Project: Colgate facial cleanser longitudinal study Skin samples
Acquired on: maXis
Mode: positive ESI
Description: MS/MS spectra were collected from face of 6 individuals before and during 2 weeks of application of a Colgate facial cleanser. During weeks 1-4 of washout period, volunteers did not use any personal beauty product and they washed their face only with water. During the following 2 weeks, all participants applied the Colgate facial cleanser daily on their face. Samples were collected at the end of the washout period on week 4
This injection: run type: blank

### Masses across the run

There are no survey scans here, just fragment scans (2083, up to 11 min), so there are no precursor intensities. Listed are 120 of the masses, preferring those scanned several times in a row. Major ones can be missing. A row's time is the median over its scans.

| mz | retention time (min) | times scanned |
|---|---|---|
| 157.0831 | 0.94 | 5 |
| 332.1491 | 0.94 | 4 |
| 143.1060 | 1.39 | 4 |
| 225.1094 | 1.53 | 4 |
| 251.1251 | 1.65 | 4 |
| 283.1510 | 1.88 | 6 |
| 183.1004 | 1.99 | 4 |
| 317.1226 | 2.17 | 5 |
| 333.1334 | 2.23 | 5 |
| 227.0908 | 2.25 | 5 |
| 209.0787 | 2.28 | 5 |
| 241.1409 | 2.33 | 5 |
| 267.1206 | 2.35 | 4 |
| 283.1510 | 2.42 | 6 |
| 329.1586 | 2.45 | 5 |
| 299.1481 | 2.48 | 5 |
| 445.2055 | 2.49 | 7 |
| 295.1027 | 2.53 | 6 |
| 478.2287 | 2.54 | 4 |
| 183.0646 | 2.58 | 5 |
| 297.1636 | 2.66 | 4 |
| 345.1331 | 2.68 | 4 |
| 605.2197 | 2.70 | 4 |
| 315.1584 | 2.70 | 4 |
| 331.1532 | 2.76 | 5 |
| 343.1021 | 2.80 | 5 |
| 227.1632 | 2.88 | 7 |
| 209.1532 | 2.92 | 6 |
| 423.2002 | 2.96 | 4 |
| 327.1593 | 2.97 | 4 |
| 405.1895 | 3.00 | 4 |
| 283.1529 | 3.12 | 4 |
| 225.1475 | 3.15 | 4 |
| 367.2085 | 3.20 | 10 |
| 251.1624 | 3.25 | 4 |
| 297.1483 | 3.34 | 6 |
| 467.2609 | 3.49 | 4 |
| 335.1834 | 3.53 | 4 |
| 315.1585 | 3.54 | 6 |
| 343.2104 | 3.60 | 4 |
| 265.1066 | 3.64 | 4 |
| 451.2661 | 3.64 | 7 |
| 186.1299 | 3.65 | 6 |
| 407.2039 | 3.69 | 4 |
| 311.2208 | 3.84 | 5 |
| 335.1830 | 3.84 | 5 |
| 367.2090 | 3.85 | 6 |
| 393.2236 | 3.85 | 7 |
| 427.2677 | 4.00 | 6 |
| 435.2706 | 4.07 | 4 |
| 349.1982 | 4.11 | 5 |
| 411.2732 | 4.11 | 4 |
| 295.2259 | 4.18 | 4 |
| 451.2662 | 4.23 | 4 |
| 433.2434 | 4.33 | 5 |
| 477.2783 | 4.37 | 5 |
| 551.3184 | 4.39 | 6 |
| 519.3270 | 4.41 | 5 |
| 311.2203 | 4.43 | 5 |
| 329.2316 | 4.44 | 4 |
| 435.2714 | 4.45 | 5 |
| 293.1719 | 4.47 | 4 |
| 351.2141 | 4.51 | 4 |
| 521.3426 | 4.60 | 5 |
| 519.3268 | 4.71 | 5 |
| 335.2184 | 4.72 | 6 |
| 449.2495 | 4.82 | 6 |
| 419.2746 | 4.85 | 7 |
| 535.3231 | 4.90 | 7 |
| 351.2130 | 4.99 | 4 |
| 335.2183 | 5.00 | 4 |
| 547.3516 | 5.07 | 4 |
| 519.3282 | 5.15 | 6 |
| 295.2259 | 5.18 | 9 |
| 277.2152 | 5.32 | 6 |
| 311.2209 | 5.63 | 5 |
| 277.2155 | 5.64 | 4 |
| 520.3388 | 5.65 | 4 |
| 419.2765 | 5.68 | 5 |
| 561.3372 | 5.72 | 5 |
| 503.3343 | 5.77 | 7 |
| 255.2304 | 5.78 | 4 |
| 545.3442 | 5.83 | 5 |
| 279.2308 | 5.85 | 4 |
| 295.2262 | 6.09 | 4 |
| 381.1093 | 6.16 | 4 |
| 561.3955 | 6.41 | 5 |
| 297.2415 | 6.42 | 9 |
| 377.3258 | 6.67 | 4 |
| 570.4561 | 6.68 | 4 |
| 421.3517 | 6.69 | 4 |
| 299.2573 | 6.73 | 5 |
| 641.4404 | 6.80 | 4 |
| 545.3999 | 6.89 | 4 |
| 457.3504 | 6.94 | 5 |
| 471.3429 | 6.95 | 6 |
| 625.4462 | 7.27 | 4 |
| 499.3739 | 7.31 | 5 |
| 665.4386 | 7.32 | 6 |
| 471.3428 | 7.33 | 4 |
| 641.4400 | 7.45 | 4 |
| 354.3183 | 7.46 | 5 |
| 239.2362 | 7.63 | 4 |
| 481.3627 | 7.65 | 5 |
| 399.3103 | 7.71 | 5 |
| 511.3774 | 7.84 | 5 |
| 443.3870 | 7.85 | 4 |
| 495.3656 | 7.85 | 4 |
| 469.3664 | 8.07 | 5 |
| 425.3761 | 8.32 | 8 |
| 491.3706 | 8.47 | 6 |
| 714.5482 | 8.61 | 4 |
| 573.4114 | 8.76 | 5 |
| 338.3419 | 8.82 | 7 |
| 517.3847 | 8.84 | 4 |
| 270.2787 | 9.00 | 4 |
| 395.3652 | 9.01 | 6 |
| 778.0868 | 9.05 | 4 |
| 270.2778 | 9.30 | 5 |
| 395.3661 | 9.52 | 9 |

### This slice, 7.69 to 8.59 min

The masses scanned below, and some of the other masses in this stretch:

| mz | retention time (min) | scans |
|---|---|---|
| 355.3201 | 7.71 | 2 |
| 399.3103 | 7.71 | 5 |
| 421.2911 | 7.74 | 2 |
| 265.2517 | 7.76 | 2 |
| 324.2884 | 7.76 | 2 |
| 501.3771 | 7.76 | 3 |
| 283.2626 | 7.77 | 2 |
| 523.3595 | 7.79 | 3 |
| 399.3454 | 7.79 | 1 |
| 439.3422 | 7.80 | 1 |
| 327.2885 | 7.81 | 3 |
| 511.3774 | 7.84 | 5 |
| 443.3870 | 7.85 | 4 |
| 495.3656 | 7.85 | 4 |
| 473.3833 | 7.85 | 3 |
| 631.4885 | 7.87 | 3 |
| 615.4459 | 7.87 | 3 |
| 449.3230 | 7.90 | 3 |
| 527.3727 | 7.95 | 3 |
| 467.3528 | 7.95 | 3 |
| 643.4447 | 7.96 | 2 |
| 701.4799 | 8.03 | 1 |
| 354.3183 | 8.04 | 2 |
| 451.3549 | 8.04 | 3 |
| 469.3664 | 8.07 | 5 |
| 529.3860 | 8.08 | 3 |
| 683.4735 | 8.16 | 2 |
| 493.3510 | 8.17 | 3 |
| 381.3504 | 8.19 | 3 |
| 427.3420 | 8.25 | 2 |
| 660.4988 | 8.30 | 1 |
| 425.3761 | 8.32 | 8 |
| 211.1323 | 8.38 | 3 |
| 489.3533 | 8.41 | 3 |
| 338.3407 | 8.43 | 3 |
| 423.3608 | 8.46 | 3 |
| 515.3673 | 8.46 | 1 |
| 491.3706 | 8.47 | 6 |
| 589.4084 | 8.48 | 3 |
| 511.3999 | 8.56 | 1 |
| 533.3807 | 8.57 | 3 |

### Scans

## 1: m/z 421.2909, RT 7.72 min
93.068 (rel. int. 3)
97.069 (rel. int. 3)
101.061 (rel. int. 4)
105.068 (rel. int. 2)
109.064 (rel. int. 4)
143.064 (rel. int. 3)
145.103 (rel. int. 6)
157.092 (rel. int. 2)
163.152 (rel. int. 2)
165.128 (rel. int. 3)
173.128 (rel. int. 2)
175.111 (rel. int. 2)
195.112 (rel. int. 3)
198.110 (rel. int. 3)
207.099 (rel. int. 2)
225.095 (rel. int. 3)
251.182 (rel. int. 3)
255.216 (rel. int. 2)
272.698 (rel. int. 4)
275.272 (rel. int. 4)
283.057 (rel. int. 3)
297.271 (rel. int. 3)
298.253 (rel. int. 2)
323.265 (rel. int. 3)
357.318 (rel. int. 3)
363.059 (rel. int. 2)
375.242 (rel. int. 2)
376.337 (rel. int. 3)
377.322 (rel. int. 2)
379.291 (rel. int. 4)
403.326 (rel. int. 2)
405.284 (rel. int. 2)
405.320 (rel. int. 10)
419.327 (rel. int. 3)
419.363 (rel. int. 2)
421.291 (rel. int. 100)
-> Best ion formula, uncertain: C23H42NaO5+. This ion alone may not settle the call.

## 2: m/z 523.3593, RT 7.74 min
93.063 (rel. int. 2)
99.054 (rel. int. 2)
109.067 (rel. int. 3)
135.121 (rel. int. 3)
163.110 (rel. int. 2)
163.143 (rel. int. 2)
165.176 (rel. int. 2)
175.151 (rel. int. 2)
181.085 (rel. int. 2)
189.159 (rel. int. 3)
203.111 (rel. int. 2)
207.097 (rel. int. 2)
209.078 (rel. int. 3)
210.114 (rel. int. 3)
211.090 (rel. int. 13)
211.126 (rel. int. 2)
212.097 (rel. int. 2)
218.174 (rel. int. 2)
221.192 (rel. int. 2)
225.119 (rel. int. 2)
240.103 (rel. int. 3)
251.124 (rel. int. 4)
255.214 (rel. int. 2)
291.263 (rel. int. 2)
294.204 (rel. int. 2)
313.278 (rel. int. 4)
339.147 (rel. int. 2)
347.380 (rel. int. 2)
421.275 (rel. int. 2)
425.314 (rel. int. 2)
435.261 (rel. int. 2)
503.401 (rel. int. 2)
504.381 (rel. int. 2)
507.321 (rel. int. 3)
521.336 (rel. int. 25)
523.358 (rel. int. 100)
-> Best ion formula, uncertain: C28H52NaO7+. This scan alone may not settle the call.

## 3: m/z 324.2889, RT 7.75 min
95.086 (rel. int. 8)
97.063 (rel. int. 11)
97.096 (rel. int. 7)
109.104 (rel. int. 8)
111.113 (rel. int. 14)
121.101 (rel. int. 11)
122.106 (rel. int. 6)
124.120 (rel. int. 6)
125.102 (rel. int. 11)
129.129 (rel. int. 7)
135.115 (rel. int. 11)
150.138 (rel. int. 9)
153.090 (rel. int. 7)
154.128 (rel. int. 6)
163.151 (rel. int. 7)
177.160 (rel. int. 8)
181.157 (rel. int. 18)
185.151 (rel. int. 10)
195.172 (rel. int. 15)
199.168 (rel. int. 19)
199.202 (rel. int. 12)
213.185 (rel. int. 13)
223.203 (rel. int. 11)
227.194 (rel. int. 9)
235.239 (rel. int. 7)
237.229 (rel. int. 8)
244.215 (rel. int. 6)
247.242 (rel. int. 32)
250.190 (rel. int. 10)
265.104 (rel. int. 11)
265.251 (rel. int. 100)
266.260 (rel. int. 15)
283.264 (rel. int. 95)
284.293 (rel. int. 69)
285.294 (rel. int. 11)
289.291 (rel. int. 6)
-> Best ion formula, uncertain: C20H38NO2+. Estimated probability 0.82.
Assigned peaks: m/z 283.264 C18H35O2+ loss of C2H3N | m/z 265.251 C18H33O+ loss of C2H5NO | m/z 247.242 C18H31+ loss of C2H7NO2 | m/z 213.185 C13H25O2+ | m/z 199.168 C12H23O2+ | m/z 195.172 C13H23O+ | m/z 181.157 C12H21O+ | m/z 153.090 C9H13O2+ | m/z 121.101 C9H13+ | m/z 95.086 C7H11+

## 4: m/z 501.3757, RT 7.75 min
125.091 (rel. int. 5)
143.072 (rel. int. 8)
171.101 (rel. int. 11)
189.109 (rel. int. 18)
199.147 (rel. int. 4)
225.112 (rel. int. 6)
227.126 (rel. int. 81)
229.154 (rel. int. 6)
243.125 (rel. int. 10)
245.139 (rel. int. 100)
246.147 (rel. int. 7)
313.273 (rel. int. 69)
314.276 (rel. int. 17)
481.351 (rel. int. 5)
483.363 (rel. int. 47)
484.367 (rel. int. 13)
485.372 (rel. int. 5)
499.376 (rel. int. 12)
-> Best ion formula, uncertain: C28H53O7+.
Assigned peaks: m/z 483.363 C28H51O6+ loss of H2O | m/z 313.273 C19H37O3+ | m/z 245.139 C12H21O5+ | m/z 227.126 C12H19O4+ | m/z 225.112 C12H17O4+ | m/z 199.147 C15H19+ | m/z 171.101 C9H15O3+

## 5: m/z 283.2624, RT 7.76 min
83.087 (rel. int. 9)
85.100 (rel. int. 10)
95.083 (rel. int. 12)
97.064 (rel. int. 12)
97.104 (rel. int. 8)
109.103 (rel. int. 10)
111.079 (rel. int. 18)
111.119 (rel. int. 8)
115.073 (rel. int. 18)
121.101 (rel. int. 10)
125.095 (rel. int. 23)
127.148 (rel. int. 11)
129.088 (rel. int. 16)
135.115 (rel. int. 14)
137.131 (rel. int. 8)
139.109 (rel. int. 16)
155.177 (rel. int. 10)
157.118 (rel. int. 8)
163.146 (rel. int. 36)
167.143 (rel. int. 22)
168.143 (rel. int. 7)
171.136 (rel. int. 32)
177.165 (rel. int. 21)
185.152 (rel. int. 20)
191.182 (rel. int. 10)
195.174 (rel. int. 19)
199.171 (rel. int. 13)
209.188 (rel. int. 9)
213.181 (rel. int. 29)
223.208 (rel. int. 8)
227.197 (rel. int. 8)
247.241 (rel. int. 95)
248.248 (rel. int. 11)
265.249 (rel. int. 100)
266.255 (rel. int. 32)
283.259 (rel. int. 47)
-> The ion is C18H35O2+. This scan alone may not settle the call.

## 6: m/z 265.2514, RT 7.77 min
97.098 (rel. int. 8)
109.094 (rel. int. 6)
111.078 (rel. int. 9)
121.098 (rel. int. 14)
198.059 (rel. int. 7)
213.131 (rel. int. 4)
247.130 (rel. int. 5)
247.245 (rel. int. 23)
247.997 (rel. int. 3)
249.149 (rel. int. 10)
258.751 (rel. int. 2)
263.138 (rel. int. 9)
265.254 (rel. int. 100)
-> Best ion formula, uncertain: C18H33O+.

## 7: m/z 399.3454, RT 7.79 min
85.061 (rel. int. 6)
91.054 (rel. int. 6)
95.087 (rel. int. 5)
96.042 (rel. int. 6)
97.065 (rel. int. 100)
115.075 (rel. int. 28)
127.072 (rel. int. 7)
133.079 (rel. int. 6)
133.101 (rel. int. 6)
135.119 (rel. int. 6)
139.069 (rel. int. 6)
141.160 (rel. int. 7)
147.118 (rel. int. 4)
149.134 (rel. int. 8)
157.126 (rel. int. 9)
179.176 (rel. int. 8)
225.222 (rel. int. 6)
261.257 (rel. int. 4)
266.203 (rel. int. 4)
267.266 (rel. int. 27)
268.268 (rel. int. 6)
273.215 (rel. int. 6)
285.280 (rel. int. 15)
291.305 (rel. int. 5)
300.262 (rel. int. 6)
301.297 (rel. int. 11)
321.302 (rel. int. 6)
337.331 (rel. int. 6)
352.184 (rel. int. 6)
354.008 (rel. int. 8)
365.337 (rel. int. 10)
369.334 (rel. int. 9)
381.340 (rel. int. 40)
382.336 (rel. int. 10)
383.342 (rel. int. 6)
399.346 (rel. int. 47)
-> Likely formula C24H46O4 ([M+H]+, ion C24H47O4+). Estimated probability 0.72. Likely class: Fatty Acyls.
Assigned peaks: m/z 399.346 C24H47O4+ precursor | m/z 369.334 C23H45O3+ loss of CH2O | m/z 291.305 C21H39+ | m/z 285.280 C18H37O2+ | m/z 267.266 C18H35O+ | m/z 225.222 C15H29O+ | m/z 133.101 C10H13+ | m/z 115.075 C6H11O2+ | m/z 97.065 C6H9O+ | m/z 91.054 C7H7+

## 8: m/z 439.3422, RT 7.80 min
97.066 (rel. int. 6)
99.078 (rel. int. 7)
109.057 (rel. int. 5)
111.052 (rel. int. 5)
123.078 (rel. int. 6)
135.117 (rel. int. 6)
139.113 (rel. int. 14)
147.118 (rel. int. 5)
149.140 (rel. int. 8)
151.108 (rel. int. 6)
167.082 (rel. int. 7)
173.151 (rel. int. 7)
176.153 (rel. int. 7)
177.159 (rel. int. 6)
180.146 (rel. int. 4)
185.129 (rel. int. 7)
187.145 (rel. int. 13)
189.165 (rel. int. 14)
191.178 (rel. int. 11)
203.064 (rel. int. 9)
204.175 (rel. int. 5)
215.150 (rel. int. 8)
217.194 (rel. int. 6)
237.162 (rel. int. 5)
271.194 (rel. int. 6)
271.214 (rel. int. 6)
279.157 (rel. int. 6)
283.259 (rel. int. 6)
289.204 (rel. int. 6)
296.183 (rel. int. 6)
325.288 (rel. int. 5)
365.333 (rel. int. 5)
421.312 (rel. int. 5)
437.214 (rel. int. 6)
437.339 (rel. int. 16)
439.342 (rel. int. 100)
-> Best ion formula, uncertain: C24H48NaO5+. This ion alone may not settle the call.

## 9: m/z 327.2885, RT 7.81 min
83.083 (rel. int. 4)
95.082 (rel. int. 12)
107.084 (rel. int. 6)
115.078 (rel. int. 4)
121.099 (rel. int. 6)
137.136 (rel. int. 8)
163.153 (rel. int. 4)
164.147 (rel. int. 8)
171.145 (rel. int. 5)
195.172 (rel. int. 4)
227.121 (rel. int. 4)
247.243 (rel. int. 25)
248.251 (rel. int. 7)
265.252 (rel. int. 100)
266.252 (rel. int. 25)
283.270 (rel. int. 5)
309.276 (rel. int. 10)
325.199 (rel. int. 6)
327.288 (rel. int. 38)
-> A weak lead: FA 18:1 ester of ethylene glycol, C20H38O3, [M+H]+. Estimated probability 0.57.
Assigned peaks: m/z 327.288 C20H39O3+ precursor | m/z 309.276 C20H37O2+ loss of H2O | m/z 265.252 C18H33O+ loss of C2H6O2 | m/z 247.243 C18H31+ | m/z 107.084 C8H11+

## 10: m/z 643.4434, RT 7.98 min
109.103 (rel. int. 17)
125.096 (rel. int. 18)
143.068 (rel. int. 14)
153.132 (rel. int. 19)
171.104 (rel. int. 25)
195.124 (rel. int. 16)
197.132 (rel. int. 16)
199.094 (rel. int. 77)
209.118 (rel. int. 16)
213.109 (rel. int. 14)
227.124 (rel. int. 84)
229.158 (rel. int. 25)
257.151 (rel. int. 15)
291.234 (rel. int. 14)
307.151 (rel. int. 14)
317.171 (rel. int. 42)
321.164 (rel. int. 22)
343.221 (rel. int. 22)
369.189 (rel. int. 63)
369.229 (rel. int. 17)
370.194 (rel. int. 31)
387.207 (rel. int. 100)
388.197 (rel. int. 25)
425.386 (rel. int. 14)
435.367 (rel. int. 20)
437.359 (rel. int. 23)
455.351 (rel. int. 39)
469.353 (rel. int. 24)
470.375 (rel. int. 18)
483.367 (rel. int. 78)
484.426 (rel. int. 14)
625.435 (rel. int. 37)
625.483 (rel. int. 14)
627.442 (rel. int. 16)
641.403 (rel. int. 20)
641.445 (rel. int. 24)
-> C34H56FN8O3+ fits the precursor's mass; [M+H]+ of C34H55FN8O3. Structure not assigned.
Assigned peaks: m/z 625.435 C34H54FN8O2+ loss of H2O | m/z 369.189 C20H25N4O3+ | m/z 291.234 C16H32FO3+ | m/z 197.132 C15H17+ | m/z 171.104 C7H12FN4+ | m/z 125.096 C8H13O+

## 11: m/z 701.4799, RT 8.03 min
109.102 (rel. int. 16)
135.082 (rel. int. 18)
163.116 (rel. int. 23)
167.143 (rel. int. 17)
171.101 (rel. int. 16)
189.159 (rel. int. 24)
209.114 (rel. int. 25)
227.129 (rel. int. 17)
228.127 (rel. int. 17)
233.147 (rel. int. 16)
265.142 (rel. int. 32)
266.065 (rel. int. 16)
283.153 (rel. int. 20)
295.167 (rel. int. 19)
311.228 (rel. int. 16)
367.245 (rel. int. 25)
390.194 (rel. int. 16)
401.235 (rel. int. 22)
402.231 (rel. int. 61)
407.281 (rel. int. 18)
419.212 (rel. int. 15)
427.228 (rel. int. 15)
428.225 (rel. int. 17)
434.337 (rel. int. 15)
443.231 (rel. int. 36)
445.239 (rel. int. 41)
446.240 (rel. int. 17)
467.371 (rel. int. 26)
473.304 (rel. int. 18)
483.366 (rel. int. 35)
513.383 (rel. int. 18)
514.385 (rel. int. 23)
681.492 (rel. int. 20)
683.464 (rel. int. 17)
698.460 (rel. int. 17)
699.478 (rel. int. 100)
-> Fragments with one fitting formula: 109.102 C8H13+. No formula scored well. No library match.

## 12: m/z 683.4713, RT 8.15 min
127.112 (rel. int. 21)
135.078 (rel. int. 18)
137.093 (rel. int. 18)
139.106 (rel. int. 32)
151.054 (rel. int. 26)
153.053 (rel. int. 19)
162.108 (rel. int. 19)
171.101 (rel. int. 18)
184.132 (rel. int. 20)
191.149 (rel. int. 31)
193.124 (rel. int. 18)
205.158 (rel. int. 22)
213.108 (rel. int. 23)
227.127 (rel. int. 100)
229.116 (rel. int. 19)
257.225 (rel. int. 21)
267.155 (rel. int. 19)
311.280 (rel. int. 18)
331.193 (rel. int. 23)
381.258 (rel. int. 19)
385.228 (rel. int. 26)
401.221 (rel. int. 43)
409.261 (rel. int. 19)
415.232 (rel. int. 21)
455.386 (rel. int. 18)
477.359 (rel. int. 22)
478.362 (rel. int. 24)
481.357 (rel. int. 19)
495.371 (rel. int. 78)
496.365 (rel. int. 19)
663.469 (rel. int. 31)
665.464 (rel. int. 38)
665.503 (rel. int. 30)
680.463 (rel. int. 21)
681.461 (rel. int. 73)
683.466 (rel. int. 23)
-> Losses from the precursor: H2O to 665.464, HF to 663.469. No formula scored well. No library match.

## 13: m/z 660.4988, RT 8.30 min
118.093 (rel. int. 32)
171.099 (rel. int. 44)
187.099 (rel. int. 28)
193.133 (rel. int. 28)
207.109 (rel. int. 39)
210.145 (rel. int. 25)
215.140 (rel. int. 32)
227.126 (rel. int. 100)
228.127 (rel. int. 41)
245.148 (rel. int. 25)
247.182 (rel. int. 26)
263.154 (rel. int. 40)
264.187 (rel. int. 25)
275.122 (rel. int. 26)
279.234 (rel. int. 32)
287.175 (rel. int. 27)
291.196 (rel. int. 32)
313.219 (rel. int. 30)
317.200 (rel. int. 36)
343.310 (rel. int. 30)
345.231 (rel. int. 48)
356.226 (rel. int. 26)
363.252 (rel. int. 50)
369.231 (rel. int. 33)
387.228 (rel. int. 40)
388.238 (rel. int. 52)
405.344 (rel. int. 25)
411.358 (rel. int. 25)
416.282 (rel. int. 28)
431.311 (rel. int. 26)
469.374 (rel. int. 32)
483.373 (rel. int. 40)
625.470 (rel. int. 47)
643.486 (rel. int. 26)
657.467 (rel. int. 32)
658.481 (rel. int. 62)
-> Best ion formula, uncertain: C36H70NO9+. This scan alone may not settle the call.

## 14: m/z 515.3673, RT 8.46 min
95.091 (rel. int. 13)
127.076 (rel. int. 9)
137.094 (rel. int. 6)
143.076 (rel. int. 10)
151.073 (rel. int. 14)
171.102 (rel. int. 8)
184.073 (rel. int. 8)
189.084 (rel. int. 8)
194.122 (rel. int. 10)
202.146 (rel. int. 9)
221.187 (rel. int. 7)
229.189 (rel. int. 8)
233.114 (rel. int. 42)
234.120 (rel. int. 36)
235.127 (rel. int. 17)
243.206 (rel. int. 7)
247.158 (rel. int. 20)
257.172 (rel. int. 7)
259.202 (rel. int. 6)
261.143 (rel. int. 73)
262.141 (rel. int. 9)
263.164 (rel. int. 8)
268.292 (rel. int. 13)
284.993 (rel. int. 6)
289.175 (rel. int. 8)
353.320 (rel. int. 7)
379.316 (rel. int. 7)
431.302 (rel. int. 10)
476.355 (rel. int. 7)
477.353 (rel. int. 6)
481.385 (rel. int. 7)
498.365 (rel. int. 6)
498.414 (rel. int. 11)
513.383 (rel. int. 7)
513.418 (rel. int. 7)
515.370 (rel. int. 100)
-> Fragments with one fitting formula: 127.076 C7H11O2+. No formula scored well. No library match.

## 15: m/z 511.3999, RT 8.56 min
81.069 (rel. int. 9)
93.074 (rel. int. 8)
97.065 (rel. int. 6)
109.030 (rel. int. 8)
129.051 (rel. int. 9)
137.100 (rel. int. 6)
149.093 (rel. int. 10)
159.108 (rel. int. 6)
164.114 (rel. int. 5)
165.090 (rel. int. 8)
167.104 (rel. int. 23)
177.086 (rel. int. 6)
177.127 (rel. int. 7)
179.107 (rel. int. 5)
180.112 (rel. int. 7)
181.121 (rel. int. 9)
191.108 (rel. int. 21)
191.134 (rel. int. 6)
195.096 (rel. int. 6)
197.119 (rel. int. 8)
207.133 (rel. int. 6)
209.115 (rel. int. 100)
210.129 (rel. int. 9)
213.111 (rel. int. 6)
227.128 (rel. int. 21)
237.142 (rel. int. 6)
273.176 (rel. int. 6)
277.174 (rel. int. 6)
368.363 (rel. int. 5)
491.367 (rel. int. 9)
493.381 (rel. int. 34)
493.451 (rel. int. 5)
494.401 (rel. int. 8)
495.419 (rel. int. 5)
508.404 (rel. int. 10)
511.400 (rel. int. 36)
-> Best ion formula, uncertain: C30H55O6+. This ion alone may not settle the call. Much of the strong signal is not assigned to this ion.

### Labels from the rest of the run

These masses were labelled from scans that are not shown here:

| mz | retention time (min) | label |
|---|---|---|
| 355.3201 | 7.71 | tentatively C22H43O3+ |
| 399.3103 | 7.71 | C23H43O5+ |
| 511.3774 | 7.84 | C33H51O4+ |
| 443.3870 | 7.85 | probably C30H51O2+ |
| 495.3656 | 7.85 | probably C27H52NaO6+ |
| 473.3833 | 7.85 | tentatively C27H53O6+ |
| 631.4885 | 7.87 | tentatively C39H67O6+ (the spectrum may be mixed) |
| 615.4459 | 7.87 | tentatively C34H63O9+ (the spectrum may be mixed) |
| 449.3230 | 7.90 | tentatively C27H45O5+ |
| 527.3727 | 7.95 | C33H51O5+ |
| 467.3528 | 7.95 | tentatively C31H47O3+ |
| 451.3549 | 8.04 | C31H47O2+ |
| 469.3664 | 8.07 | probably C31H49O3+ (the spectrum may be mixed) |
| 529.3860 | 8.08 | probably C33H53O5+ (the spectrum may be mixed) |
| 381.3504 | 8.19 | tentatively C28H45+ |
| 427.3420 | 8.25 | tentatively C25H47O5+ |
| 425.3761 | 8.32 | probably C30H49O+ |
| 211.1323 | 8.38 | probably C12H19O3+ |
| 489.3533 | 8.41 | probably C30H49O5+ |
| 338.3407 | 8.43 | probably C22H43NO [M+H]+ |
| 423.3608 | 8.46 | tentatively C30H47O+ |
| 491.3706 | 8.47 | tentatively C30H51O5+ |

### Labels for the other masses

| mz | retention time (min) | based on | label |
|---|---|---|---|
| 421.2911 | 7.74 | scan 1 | tentatively C23H42NaO5+ |
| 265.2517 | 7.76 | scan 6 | tentatively C18H33O+ |
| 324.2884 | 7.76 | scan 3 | tentatively C20H38NO2+ |
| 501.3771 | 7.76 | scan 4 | tentatively C28H53O7+ |
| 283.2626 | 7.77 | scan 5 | probably C18H35O2+ |
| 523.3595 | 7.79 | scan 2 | tentatively C28H52NaO7+ |
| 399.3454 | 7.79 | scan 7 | probably C24H46O4 [M+H]+ |
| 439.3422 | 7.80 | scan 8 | tentatively C24H48NaO5+ |
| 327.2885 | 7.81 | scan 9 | tentatively FA 18:1 ester of ethylene glycol, C20H38O3 [M+H]+, usually a lab contaminant |
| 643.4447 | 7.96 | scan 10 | probably C34H55FN8O3 [M+H]+ |
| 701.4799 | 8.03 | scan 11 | unassigned |
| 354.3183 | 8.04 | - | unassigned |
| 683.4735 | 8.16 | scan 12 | unassigned |
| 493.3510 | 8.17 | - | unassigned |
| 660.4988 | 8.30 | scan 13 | tentatively C36H70NO9+ |
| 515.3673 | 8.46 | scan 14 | unassigned |
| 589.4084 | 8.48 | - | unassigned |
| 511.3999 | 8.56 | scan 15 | tentatively C30H55O6+ (the spectrum may be mixed) |
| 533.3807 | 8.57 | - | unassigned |